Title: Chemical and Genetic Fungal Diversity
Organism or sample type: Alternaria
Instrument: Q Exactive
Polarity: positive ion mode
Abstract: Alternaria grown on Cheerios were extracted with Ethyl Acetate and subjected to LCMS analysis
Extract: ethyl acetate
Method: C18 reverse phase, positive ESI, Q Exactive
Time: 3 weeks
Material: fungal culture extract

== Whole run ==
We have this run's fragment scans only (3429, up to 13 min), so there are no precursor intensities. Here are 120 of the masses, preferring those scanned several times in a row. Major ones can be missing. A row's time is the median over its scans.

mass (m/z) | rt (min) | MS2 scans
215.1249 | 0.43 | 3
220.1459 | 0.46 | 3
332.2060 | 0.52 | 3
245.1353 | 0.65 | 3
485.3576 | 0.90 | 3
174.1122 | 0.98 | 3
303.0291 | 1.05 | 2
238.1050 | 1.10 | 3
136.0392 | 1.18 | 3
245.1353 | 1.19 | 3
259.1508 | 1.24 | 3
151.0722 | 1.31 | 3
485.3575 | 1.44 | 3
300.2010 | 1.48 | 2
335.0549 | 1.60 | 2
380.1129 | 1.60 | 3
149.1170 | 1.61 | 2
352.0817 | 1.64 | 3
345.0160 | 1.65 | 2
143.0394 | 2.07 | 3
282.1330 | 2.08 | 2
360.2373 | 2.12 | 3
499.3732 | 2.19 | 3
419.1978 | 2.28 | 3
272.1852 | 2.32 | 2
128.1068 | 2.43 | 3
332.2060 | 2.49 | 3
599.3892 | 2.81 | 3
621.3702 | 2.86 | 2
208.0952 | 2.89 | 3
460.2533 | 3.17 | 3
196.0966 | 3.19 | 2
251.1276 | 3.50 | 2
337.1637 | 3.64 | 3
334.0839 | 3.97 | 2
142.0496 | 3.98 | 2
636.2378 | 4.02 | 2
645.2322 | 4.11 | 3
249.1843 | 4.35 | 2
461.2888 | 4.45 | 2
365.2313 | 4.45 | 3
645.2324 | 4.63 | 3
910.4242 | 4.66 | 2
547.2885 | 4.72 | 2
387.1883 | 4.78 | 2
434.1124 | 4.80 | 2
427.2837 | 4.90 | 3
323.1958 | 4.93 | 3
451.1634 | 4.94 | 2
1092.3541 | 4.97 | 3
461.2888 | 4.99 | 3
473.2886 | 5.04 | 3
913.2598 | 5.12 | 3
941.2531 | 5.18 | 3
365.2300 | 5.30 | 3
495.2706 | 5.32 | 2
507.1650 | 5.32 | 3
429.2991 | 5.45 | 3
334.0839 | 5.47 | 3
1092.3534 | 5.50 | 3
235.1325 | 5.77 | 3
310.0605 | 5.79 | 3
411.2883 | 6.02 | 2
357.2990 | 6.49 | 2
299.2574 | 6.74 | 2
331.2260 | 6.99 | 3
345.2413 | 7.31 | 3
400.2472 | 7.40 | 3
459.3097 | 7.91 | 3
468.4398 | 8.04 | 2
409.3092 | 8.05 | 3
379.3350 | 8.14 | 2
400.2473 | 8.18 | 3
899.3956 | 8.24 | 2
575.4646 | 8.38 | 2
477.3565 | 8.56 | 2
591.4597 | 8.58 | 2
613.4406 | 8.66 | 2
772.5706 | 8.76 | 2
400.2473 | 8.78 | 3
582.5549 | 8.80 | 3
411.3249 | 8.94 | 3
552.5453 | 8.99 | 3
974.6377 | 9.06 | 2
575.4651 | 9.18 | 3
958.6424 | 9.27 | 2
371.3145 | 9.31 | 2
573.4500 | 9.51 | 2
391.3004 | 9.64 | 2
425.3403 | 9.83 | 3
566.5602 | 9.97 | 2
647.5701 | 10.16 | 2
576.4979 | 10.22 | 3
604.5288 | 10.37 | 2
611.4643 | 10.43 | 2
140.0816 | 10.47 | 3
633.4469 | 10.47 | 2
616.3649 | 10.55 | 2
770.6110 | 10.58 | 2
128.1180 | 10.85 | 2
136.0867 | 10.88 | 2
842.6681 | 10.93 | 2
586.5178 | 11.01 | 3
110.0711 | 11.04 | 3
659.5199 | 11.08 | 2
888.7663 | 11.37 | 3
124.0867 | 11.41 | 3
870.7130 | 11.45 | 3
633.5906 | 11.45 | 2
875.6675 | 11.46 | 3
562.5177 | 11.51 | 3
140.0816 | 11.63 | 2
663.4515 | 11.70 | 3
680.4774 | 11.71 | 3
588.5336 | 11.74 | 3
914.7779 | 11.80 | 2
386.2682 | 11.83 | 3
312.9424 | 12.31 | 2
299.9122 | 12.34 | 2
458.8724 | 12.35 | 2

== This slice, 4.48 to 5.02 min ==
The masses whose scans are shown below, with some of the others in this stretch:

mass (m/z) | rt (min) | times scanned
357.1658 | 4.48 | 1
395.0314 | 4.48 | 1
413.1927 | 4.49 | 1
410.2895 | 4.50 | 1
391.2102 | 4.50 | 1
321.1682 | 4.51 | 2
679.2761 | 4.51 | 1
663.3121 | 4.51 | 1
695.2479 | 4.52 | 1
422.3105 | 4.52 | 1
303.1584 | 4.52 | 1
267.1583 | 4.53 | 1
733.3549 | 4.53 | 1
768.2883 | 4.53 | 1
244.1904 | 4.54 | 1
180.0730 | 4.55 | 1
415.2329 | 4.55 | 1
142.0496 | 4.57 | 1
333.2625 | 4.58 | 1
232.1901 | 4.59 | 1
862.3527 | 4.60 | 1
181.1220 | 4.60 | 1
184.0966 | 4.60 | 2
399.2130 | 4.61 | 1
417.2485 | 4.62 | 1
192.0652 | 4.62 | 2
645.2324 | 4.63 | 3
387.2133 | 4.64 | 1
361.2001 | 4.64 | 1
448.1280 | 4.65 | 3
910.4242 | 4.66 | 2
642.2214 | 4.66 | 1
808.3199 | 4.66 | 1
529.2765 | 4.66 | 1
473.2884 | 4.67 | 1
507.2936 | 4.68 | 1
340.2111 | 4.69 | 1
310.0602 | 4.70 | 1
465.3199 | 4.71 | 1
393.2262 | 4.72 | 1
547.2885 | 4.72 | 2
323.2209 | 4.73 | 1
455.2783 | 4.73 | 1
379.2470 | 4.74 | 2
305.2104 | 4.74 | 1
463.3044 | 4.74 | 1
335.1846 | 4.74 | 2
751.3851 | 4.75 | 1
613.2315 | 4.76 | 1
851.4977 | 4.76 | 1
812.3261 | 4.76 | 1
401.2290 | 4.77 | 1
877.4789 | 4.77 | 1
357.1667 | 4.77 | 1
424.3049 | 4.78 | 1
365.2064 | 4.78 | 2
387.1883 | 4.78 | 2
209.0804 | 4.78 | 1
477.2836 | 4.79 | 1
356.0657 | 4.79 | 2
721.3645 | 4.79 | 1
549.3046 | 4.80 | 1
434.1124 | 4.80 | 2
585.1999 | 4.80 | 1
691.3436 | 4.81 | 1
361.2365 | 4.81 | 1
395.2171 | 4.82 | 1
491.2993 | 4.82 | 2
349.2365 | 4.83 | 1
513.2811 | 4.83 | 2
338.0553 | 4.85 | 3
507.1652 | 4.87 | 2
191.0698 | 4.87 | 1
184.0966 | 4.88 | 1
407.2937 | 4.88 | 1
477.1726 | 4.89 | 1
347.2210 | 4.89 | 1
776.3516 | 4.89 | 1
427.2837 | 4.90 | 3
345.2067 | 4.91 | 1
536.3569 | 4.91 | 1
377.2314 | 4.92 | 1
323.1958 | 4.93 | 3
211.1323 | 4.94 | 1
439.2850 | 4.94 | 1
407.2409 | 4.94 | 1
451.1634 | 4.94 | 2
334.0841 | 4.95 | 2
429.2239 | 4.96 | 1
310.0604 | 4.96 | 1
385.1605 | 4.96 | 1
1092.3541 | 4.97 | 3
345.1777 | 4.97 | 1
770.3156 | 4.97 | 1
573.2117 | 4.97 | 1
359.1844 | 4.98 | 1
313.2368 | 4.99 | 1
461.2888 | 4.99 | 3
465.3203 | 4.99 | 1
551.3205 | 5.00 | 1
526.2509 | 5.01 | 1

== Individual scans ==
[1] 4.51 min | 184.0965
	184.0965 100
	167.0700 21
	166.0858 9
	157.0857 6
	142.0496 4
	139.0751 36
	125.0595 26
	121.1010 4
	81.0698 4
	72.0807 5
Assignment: Composition C9H14NO3+; not identified further. (p = 1.00).
Fragment ions:
- 184.0965 precursor
- 167.0700 C9H11O3+ (loss of NH3)
- 166.0858 C9H12NO2+ (loss of H2O)
- 157.0857 C8H13O3+ (loss of HCN)
- 142.0496 C6H8NO3+ (loss of C3H6)
- 139.0751 C8H11O2+ (loss of CH3NO)
- 125.0595 C7H9O2+ (loss of C2H5NO)
- 81.0698 C6H9+
- 72.0807 C4H10N+

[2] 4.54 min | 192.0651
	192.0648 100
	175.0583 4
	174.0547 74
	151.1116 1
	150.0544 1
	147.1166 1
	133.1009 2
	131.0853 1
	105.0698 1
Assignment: Composition C10H10NO3+; not identified further. (p = 1.00).
Fragment ions:
- 192.0648 precursor
- 174.0547 C10H8NO2+ (loss of H2O)

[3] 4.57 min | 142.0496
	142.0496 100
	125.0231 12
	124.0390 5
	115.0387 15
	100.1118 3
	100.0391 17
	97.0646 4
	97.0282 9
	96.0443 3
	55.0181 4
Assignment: Composition C6H8NO3+; not identified further. (p = 0.99).
Fragment ions:
- 142.0496 precursor
- 125.0231 C6H5O3+ (loss of NH3)
- 124.0390 C6H6NO2+ (loss of H2O)
- 115.0387 C5H7O3+ (loss of HCN)
- 100.0391 C4H6NO2+ (loss of C2H2O)
- 97.0282 C5H5O2+ (loss of CH3NO)
- 96.0443 C5H6NO+ (loss of CH2O2)
- 55.0181 C3H3O+ (loss of C3H5NO2)

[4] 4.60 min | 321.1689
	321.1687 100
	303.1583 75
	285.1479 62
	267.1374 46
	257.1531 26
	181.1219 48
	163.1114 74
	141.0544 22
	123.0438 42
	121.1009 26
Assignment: Ion C18H25O5+, likely [M+H]+ of C18H24O5; structure open. (p = 0.97).
Fragment ions:
- 321.1687 precursor
- 303.1583 C18H23O4+ (loss of H2O)
- 285.1479 C18H21O3+ (loss of 2 H2O)
- 267.1374 C18H19O2+ (loss of 3 H2O)
- 257.1531 C17H21O2+ (loss of CH2O2 + H2O)
- 181.1219 C11H17O2+
- 163.1114 C11H15O+
- 141.0544 C7H9O3+
- 123.0438 C7H7O2+
Ranked candidates for C18H24O5 [M+H]+:
- CC12CCC3C(CCC4(O)C(O)C(=O)C=CC34O)C1CCC2=O (0.04)
- Tricycloalternarene L, CC(CCC(=O)O)C1=CCC2(C)OC3=C(CC12)C(=O)CCC3O (0.03)
- Tricycloalternarene a, CC(CCC(=O)O)C1=CCC2(C)OC3=C(CC12)C(=O)C(O)CC3 (0.03)
- none of these (0.90)

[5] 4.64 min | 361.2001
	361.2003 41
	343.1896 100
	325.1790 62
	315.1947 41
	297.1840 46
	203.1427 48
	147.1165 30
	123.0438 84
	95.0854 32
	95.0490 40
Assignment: Composition C21H29O5+; not identified further. (p = 1.00). Class: Prenol lipids.
Fragment ions:
- 361.2003 precursor
- 343.1896 C21H27O4+ (loss of H2O)
- 325.1790 C21H25O3+ (loss of 2 H2O)
- 315.1947 C20H27O3+ (loss of CH2O2)
- 297.1840 C20H25O2+ (loss of CH2O2 + H2O)
- 203.1427 C14H19O+
- 147.1165 C11H15+
- 123.0438 C7H7O2+
- 95.0854 C7H11+
- 95.0490 C6H7O+

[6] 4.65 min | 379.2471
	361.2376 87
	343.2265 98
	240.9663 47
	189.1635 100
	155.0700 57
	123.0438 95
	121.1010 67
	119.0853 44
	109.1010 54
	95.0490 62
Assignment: Composition C22H35O5+; not identified further. (p = 1.00).
Fragment ions:
- 361.2376 C22H33O4+ (loss of H2O)
- 343.2265 C22H31O3+ (loss of 2 H2O)
- 189.1635 C14H21+
- 155.0700 C8H11O3+
- 123.0438 C7H7O2+
- 119.0853 C9H11+
- 109.1010 C8H13+
- 95.0490 C6H7O+

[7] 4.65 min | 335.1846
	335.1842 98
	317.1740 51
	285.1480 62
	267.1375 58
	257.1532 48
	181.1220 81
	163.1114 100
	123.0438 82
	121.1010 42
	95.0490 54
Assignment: Composition C19H27O5+; not identified further. (p = 1.00).
Fragment ions:
- 335.1842 precursor
- 317.1740 C19H25O4+ (loss of H2O)
- 285.1480 C18H21O3+
- 267.1375 C18H19O2+
- 257.1532 C17H21O2+ (loss of C2H6O3)
- 181.1220 C11H17O2+
- 163.1114 C11H15O+
- 123.0438 C7H7O2+
- 95.0490 C6H7O+

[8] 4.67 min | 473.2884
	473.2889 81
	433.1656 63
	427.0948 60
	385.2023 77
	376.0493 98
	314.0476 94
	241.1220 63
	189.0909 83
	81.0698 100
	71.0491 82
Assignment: Low-mass fragments fit 81.0698 C6H9+, 71.0491 C4H7O+. No formula scored well. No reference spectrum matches.

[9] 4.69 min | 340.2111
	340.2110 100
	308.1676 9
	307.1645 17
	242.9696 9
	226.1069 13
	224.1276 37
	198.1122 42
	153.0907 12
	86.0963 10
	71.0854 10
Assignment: Ion C18H30NO5+, likely [M+H]+ of C18H29NO5; structure open. (p = 0.85).
Fragment ions:
- 340.2110 precursor
- 226.1069 C11H16NO4+
- 224.1276 C12H18NO3+
- 198.1122 C10H16NO3+
- 153.0907 C9H13O2+
- 86.0963 C5H12N+
- 71.0854 C5H11+

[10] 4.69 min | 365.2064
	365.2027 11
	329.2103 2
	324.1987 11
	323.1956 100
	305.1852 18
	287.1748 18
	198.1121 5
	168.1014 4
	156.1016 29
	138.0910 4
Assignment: Best ion formula, uncertain: C19H29N2O5+. (p = 0.53).
Fragment ions:
- 365.2027 precursor
- 323.1956 C17H27N2O4+ (loss of C2H2O)
- 305.1852 C17H25N2O3+ (loss of C2H4O2)
- 287.1748 C17H23N2O2+ (loss of C2H6O3)
- 198.1121 C10H16NO3+
- 156.1016 C8H14NO2+
- 138.0910 C8H12NO+

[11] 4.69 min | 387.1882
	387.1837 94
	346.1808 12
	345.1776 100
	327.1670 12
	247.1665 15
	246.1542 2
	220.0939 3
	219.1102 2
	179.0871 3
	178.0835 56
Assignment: Losses from the precursor: C2H2O to 345.1776, C2H4O2 to 327.1670. No formula scored well. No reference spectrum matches.

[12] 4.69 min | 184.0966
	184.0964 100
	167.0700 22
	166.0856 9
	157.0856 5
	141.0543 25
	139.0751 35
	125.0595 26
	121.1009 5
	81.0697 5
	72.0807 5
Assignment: Ion C9H14NO3+, likely [M+H]+ of C9H13NO3; structure open. (p = 0.91).
Fragment ions:
- 184.0964 precursor
- 167.0700 C9H11O3+ (loss of NH3)
- 166.0856 C9H12NO2+ (loss of H2O)
- 157.0856 C8H13O3+ (loss of HCN)
- 141.0543 C7H9O3+ (loss of C2H5N)
- 139.0751 C8H11O2+ (loss of CH3NO)
- 125.0595 C7H9O2+ (loss of C2H5NO)
- 81.0697 C6H9+
- 72.0807 C4H10N+
Ranked candidates for C9H13NO3 [M+H]+:
- 3-Aipta, CC(=O)C1=C(O)C(C(C)C)NC1=O (0.20)
- none of these (0.80)

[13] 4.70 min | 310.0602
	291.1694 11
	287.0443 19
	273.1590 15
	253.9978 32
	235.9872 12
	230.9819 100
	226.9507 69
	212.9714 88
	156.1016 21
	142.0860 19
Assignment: Likely inorganic or metal-containing ion. (p = 0.80)

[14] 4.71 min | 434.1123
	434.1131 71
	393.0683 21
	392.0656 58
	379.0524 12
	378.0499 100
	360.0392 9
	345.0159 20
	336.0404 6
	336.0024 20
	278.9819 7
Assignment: Losses from the precursor: C3H6 to 392.0656, C4H8 to 378.0499. No formula scored well. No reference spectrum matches.

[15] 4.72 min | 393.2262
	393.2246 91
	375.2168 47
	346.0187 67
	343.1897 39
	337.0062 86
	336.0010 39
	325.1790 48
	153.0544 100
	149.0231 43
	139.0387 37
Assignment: Ion C22H33O6+, likely [M+H]+ of C22H32O6; structure open. (p = 0.86).
Fragment ions:
- 393.2246 precursor
- 375.2168 C22H31O5+ (loss of H2O)
- 343.1897 C21H27O4+
- 325.1790 C21H25O3+
- 153.0544 C8H9O3+
- 149.0231 C8H5O3+
- 139.0387 C7H7O3+
Ranked candidates for C22H32O6 [M+H]+:
- Epoxyphomalin C, C=C1C(O)C(O)C2(CC3C(C)=CCC4C(C)(C(=O)O)CCCC34C)OC2C1O (0.15)
- none of these (0.85)

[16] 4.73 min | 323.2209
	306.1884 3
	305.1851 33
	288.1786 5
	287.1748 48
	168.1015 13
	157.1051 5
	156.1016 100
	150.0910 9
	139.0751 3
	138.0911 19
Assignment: Composition C19H31O4+; not identified further. A better scan would help confirm this. Much of the strong signal is not assigned to this ion.

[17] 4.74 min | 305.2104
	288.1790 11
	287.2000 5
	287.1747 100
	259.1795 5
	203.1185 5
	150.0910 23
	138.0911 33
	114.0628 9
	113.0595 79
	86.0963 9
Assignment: Composition C19H29O3+; not identified further. A better scan would help confirm this.

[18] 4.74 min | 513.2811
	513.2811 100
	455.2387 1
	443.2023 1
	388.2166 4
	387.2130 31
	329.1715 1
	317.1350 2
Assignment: Ion C28H42NaO7+, likely [M+Na]+ of C28H42O7; structure open. (p = 0.78).
Fragment ions:
- 513.2811 precursor
- 387.2130 C21H32NaO5+
- 317.1350 C16H22NaO5+

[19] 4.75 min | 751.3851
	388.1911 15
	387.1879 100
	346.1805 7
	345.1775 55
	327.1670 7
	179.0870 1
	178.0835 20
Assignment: Formula candidates: C34H59N2O16+, score 0.09. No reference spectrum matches.

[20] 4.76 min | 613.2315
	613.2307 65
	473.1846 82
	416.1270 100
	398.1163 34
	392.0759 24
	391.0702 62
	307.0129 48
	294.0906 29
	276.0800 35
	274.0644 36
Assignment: Formula candidates: C30H37N4O8S+, score 0.32. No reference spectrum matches.

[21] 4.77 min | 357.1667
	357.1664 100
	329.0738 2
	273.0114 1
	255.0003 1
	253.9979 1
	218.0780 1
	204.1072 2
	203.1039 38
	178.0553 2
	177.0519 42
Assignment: Ion C19H26NaO5+, likely [M+Na]+ of C19H26O5; structure open. (p = 0.92).
Fragment ions:
- 357.1664 precursor
- 203.1039 C11H16NaO2+
- 177.0519 C8H10NaO3+

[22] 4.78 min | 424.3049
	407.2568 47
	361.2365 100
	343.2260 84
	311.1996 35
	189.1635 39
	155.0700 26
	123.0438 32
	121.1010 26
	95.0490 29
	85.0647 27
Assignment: Ion C24H42NO5+, likely [M+NH4]+ of C24H38O5; structure open. (p = 0.81).
Fragment ions:
- 361.2365 C22H33O4+
- 343.2260 C22H31O3+
- 311.1996 C21H27O2+
- 189.1635 C14H21+
- 155.0700 C8H11O3+
- 123.0438 C7H7O2+
- 95.0490 C6H7O+
- 85.0647 C5H9O+

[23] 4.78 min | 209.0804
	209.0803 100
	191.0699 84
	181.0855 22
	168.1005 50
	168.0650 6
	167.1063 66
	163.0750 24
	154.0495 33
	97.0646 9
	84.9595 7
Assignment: Ion C11H13O4+, likely [M+H]+ of C11H12O4; structure open.

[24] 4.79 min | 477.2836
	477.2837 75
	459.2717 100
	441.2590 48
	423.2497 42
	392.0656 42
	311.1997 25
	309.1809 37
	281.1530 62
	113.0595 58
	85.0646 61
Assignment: Ion C27H41O7+, likely [M+H]+ of C27H40O7; structure open. (p = 0.73).
Fragment ions:
- 477.2837 precursor
- 459.2717 C27H39O6+ (loss of H2O)
- 311.1997 C21H27O2+
- 113.0595 C6H9O2+
- 85.0646 C5H9O+

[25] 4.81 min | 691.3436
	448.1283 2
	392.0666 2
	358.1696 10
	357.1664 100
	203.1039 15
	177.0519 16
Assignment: Comes out with scan 21, and together they fit one molecule, C19H26O5, as [M+Na]+ there and [2M+Na]+ here. That would make the ion C38H52NaO10+.
Fragment ions:
- 357.1664 C19H26NaO5+
- 203.1039 C11H16NaO2+
- 177.0519 C8H10NaO3+

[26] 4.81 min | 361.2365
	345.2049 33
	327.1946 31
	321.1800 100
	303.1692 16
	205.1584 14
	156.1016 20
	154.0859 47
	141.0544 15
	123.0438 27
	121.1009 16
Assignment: Best ion formula, uncertain: C22H33O4+. (p = 0.90).
Fragment ions:
- 345.2049 C21H29O4+ (loss of CH4)
- 327.1946 C21H27O3+
- 205.1584 C14H21O+
- 141.0544 C7H9O3+
- 123.0438 C7H7O2+

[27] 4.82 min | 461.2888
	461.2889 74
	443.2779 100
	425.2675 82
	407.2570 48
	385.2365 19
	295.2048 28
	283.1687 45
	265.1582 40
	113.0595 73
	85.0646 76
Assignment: Composition C27H41O6+; not identified further. (p = 1.00).
Fragment ions:
- 461.2889 precursor
- 443.2779 C27H39O5+ (loss of H2O)
- 425.2675 C27H37O4+ (loss of 2 H2O)
- 407.2570 C27H35O3+ (loss of 3 H2O)
- 385.2365 C24H33O4+ (loss of C3H8O2)
- 295.2048 C21H27O+
- 283.1687 C19H23O2+
- 113.0595 C6H9O2+
- 85.0646 C5H9O+

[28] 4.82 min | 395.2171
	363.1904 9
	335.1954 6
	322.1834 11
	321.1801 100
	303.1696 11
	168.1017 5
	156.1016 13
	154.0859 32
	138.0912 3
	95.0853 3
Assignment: C20H31N2O6+ fits the precursor's mass; [M+H]+ of C20H30N2O6. Structure not assigned.
Fragment ions:
- 363.1904 C19H27N2O5+ (loss of CH4O)
- 335.1954 C18H27N2O4+ (loss of C2H4O2)
- 321.1801 C17H25N2O4+ (loss of C3H6O2)
- 303.1696 C17H23N2O3+ (loss of C3H8O3)
- 168.1017 C9H14NO2+
- 156.1016 C8H14NO2+
- 154.0859 C8H12NO2+

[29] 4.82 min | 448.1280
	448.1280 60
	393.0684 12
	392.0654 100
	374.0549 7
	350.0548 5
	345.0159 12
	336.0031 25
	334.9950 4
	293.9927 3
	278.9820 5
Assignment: Likely metal adduct ion. (p = 0.50)

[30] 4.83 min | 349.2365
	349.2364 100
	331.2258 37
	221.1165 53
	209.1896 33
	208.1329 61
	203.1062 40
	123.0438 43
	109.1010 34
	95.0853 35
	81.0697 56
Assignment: Ion C21H33O4+, likely [M+H]+ of C21H32O4; structure open. (p = 0.79).
Fragment ions:
- 349.2364 precursor
- 331.2258 C21H31O3+ (loss of H2O)
- 221.1165 C13H17O3+
- 209.1896 C14H25O+
- 203.1062 C13H15O2+
- 123.0438 C7H7O2+
- 109.1010 C8H13+
- 95.0853 C7H11+
- 81.0697 C6H9+

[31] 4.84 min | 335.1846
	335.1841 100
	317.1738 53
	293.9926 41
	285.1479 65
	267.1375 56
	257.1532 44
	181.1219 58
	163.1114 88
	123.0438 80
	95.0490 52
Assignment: Appears at about the same time as scan 21, and together they fit one molecule, C19H26O5, as [M+Na]+ there and [M+H]+ here. The ion is then C19H27O5+.
Fragment ions:
- 335.1841 precursor
- 317.1738 C19H25O4+ (loss of H2O)
- 285.1479 C18H21O3+
- 267.1375 C18H19O2+
- 257.1532 C17H21O2+ (loss of C2H6O3)
- 181.1219 C11H17O2+
- 163.1114 C11H15O+
- 123.0438 C7H7O2+
- 95.0490 C6H7O+

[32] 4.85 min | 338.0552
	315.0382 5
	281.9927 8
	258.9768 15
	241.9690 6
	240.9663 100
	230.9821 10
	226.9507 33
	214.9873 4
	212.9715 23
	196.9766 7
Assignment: Likely inorganic or metal-containing ion. (p = 0.80)

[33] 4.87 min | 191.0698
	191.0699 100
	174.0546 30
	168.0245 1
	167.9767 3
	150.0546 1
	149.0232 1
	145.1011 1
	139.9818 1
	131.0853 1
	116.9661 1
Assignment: Composition C11H11O3+; not identified further. A better scan would help confirm this.

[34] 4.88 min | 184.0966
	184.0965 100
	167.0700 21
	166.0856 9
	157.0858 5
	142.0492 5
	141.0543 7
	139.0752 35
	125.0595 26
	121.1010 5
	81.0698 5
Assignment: Ion C9H14NO3+, likely [M+H]+ of C9H13NO3; structure open. (p = 0.90).
Fragment ions:
- 184.0965 precursor
- 167.0700 C9H11O3+ (loss of NH3)
- 166.0856 C9H12NO2+ (loss of H2O)
- 157.0858 C8H13O3+ (loss of HCN)
- 142.0492 C6H8NO3+ (loss of C3H6)
- 141.0543 C7H9O3+ (loss of C2H5N)
- 139.0752 C8H11O2+ (loss of CH3NO)
- 125.0595 C7H9O2+ (loss of C2H5NO)
- 81.0698 C6H9+
Ranked candidates for C9H13NO3 [M+H]+:
- 3-Aipta, CC(=O)C1=C(O)C(C(C)C)NC1=O (0.15)
- none of these (0.85)

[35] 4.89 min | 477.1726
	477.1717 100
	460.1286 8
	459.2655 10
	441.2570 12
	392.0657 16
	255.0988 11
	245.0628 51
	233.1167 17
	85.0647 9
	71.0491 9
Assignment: Best ion formula, uncertain: C22H30NaO10+. (p = 0.83).
Fragment ions:
- 477.1717 precursor
- 255.0988 C14H16NaO3+
- 245.0628 C8H14NaO7+
- 233.1167 C14H17O3+
- 85.0647 C5H9O+
- 71.0491 C4H7O+

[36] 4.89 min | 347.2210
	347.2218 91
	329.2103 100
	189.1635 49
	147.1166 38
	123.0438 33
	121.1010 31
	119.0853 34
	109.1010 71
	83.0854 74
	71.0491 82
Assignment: Composition C21H31O4+; not identified further. (p = 1.00).
Fragment ions:
- 347.2218 precursor
- 329.2103 C21H29O3+ (loss of H2O)
- 189.1635 C14H21+
- 147.1166 C11H15+
- 123.0438 C7H7O2+
- 119.0853 C9H11+
- 109.1010 C8H13+
- 83.0854 C6H11+
- 71.0491 C4H7O+

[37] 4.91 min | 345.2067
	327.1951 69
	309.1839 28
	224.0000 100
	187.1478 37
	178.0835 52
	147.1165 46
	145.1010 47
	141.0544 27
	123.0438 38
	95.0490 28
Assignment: Low-mass fragments fit 147.1165 C11H15+, 145.1010 C11H13+, 141.0544 C7H9O3+, 123.0438 C7H7O2+, 95.0490 C6H7O+. No formula scored well. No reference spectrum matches.

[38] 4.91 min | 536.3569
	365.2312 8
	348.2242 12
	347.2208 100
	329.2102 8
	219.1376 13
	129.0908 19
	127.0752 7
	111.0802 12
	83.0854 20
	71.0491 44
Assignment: Best ion formula, uncertain: C30H50NO7+. (p = 0.56).
Fragment ions:
- 365.2312 C21H33O5+
- 347.2208 C21H31O4+
- 329.2102 C21H29O3+
- 219.1376 C14H19O2+
- 129.0908 C7H13O2+
- 127.0752 C7H11O2+
- 111.0802 C7H11O+
- 83.0854 C6H11+
- 71.0491 C4H7O+

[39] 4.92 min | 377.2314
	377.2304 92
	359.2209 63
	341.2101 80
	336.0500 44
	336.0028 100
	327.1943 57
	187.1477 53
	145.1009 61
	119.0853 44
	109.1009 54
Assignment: Composition C22H33O5+; not identified further. (p = 1.00).
Fragment ions:
- 377.2304 precursor
- 359.2209 C22H31O4+ (loss of H2O)
- 341.2101 C22H29O3+ (loss of 2 H2O)
- 327.1943 C21H27O3+
- 187.1477 C14H19+
- 145.1009 C11H13+
- 119.0853 C9H11+
- 109.1009 C8H13+

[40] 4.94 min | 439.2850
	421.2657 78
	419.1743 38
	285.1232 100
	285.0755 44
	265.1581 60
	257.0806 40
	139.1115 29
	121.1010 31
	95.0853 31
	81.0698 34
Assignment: Low-mass fragments fit 139.1115 C9H15O+, 95.0853 C7H11+, 81.0698 C6H9+. No formula scored well. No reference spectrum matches.

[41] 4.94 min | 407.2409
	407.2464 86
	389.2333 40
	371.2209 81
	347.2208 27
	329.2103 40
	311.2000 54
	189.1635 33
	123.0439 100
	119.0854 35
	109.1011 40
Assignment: Losses from the precursor: 2 H2O to 371.2209, C2H4O2 to 347.2208. Formula candidates: C23H35O6+, score 0.90. Under C23H35O6+: fragments: 371.2209 C23H31O4+, 347.2208 C21H31O4+, 329.2103 C21H29O3+, 311.2000 C21H27O2+, 189.1635 C14H21+, 123.0439 C7H7O2+, 119.0854 C9H11+, 109.1011 C8H13+. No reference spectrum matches. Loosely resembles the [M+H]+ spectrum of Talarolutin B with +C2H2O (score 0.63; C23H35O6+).

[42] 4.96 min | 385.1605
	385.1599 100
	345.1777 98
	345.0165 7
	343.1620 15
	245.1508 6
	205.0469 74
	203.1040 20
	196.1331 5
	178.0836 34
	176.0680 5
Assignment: Ion C20H26NaO6+, likely [M+Na]+ of C20H26O6; structure open. (p = 0.94).
Fragment ions:
- 385.1599 precursor
- 245.1508 C14H22NaO2+
- 205.0469 C9H10NaO4+
- 203.1040 C11H16NaO2+

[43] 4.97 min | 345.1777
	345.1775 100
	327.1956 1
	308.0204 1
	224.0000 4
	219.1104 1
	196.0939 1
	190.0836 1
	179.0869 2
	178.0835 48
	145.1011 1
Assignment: Best ion formula, uncertain: C17H26N2NaO4+. This ion alone may not settle the call. (p = 0.81).
Fragment ions:
- 345.1775 precursor
- 178.0835 C8H13NNaO2+

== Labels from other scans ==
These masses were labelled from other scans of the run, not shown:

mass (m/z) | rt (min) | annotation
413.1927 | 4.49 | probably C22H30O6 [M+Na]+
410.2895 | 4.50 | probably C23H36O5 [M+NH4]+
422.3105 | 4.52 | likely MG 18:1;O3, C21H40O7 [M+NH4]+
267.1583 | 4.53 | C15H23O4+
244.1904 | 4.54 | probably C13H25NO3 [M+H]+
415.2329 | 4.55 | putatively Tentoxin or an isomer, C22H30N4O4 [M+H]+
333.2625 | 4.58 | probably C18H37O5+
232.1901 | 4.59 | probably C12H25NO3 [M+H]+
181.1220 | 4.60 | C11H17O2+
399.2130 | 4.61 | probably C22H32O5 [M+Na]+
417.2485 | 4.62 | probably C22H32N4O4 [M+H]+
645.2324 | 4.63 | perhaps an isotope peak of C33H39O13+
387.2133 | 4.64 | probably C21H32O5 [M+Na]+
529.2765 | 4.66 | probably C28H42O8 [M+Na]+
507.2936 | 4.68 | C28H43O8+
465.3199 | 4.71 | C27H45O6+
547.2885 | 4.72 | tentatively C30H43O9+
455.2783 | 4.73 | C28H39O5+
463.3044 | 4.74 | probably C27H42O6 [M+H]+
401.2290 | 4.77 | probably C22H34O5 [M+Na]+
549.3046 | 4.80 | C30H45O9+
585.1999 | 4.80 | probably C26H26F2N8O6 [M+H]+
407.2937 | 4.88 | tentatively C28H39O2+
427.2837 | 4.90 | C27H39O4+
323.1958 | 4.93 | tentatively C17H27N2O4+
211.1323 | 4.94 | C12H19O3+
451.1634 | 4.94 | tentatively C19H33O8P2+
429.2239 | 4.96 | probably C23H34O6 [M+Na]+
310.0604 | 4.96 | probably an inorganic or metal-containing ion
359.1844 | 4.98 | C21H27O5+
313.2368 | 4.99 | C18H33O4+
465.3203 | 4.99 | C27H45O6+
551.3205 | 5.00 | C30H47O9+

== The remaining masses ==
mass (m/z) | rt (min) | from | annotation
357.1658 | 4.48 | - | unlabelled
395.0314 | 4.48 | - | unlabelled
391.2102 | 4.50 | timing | probably [M+H]+ of the molecule that gives 413.1927 (C22H30O6)
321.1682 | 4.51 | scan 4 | probably C18H24O5 [M+H]+
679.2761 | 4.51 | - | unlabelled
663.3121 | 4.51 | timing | probably [2M+Na]+ of the molecule that gives 321.1682 (C18H24O5)
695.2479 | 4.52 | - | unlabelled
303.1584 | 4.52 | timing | probably [M+H-H2O]+ of the molecule that gives 321.1682 (C18H24O5)
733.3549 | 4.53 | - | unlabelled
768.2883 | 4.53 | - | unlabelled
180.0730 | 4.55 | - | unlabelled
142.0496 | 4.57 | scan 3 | C6H8NO3+
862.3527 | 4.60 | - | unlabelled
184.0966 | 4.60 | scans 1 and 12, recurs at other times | probably C9H13NO3 [M+H]+ (perhaps background, or a peak's tail)
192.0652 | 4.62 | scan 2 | C10H10NO3+
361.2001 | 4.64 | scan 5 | C21H29O5+
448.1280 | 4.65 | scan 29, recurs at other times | probably a metal adduct ion (perhaps background, or a peak's tail)
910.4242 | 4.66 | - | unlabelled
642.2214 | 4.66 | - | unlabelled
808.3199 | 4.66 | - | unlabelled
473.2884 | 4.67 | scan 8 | unlabelled
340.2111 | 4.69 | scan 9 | probably C18H29NO5 [M+H]+
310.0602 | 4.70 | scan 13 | probably an inorganic or metal-containing ion
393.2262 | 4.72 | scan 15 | probably C22H32O6 [M+H]+
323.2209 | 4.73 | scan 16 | probably C19H31O4+ (the spectrum may be mixed)
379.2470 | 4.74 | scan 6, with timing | probably [M+H]+ of the molecule that gives 401.2290 (C22H34O5)
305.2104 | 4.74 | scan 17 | probably C19H29O3+
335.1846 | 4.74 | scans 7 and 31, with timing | probably [M+H]+ of the molecule that gives 357.1667 (C19H26O5)
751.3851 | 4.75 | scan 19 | unlabelled
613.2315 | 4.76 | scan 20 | unlabelled
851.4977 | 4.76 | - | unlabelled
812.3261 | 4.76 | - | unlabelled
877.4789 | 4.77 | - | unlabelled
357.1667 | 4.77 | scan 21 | probably C19H26O5 [M+Na]+
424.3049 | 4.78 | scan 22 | probably C24H38O5 [M+NH4]+
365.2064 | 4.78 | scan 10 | tentatively C19H29N2O5+
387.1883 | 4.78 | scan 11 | unlabelled
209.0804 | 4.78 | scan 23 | probably C11H12O4 [M+H]+
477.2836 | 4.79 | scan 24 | probably C27H40O7 [M+H]+
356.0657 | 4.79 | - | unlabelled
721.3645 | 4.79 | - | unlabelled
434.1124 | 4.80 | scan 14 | unlabelled
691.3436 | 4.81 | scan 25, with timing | probably [2M+Na]+ of the molecule that gives 357.1667 (C19H26O5)
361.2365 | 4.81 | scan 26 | tentatively C22H33O4+
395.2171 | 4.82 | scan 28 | probably C20H30N2O6 [M+H]+
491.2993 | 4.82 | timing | probably [M+H]+ of the molecule that gives 513.2811 (C28H42O7)
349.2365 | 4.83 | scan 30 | probably C21H32O4 [M+H]+
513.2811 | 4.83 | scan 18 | probably C28H42O7 [M+Na]+
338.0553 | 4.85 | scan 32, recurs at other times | probably an inorganic or metal-containing ion (perhaps background, or a peak's tail)
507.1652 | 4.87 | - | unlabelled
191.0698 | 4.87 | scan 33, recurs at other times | probably C11H11O3+ (perhaps background, or a peak's tail)
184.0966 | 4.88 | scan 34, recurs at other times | probably C9H13NO3 [M+H]+ (perhaps background, or a peak's tail)
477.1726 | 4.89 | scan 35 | tentatively C22H30NaO10+
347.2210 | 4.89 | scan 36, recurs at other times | C21H31O4+ (perhaps background, or a peak's tail)
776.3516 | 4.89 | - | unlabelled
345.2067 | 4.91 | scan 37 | unlabelled
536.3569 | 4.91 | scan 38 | tentatively C30H50NO7+
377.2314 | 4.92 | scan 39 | C22H33O5+
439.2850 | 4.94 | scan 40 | unlabelled
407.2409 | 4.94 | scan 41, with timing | probably [M+H]+ of the molecule that gives 429.2239 (C23H34O6)
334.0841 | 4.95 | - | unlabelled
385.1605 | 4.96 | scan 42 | probably C20H26O6 [M+Na]+
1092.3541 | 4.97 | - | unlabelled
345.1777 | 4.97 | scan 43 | tentatively C17H26N2NaO4+
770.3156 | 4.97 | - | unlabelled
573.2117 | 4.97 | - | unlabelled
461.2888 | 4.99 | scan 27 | C27H41O6+
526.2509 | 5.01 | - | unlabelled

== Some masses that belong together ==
- At 4.49 min, 2 masses probably come from one molecule, C22H30O6: 413.1927 [M+Na]+ and 391.2102 [M+H]+.
- At 4.51 min, 3 masses probably come from one molecule, C18H24O5: 321.1682 [M+H]+, 303.1584 [M+H-H2O]+ and 663.3121 [2M+Na]+.
- At 4.77 min, 2 masses probably come from one molecule, C22H34O5: 401.2290 [M+Na]+ and 379.2470 [M+H]+.
- At 4.77 min, 3 masses probably come from one molecule, C19H26O5: 357.1667 [M+Na]+, 335.1846 [M+H]+ and 691.3436 [2M+Na]+.
- At 4.83 min, 2 masses probably come from one molecule, C28H42O7: 513.2811 [M+Na]+ and 491.2993 [M+H]+.
- At 4.96 min, 2 masses probably come from one molecule, C23H34O6: 429.2239 [M+Na]+ and 407.2409 [M+H]+.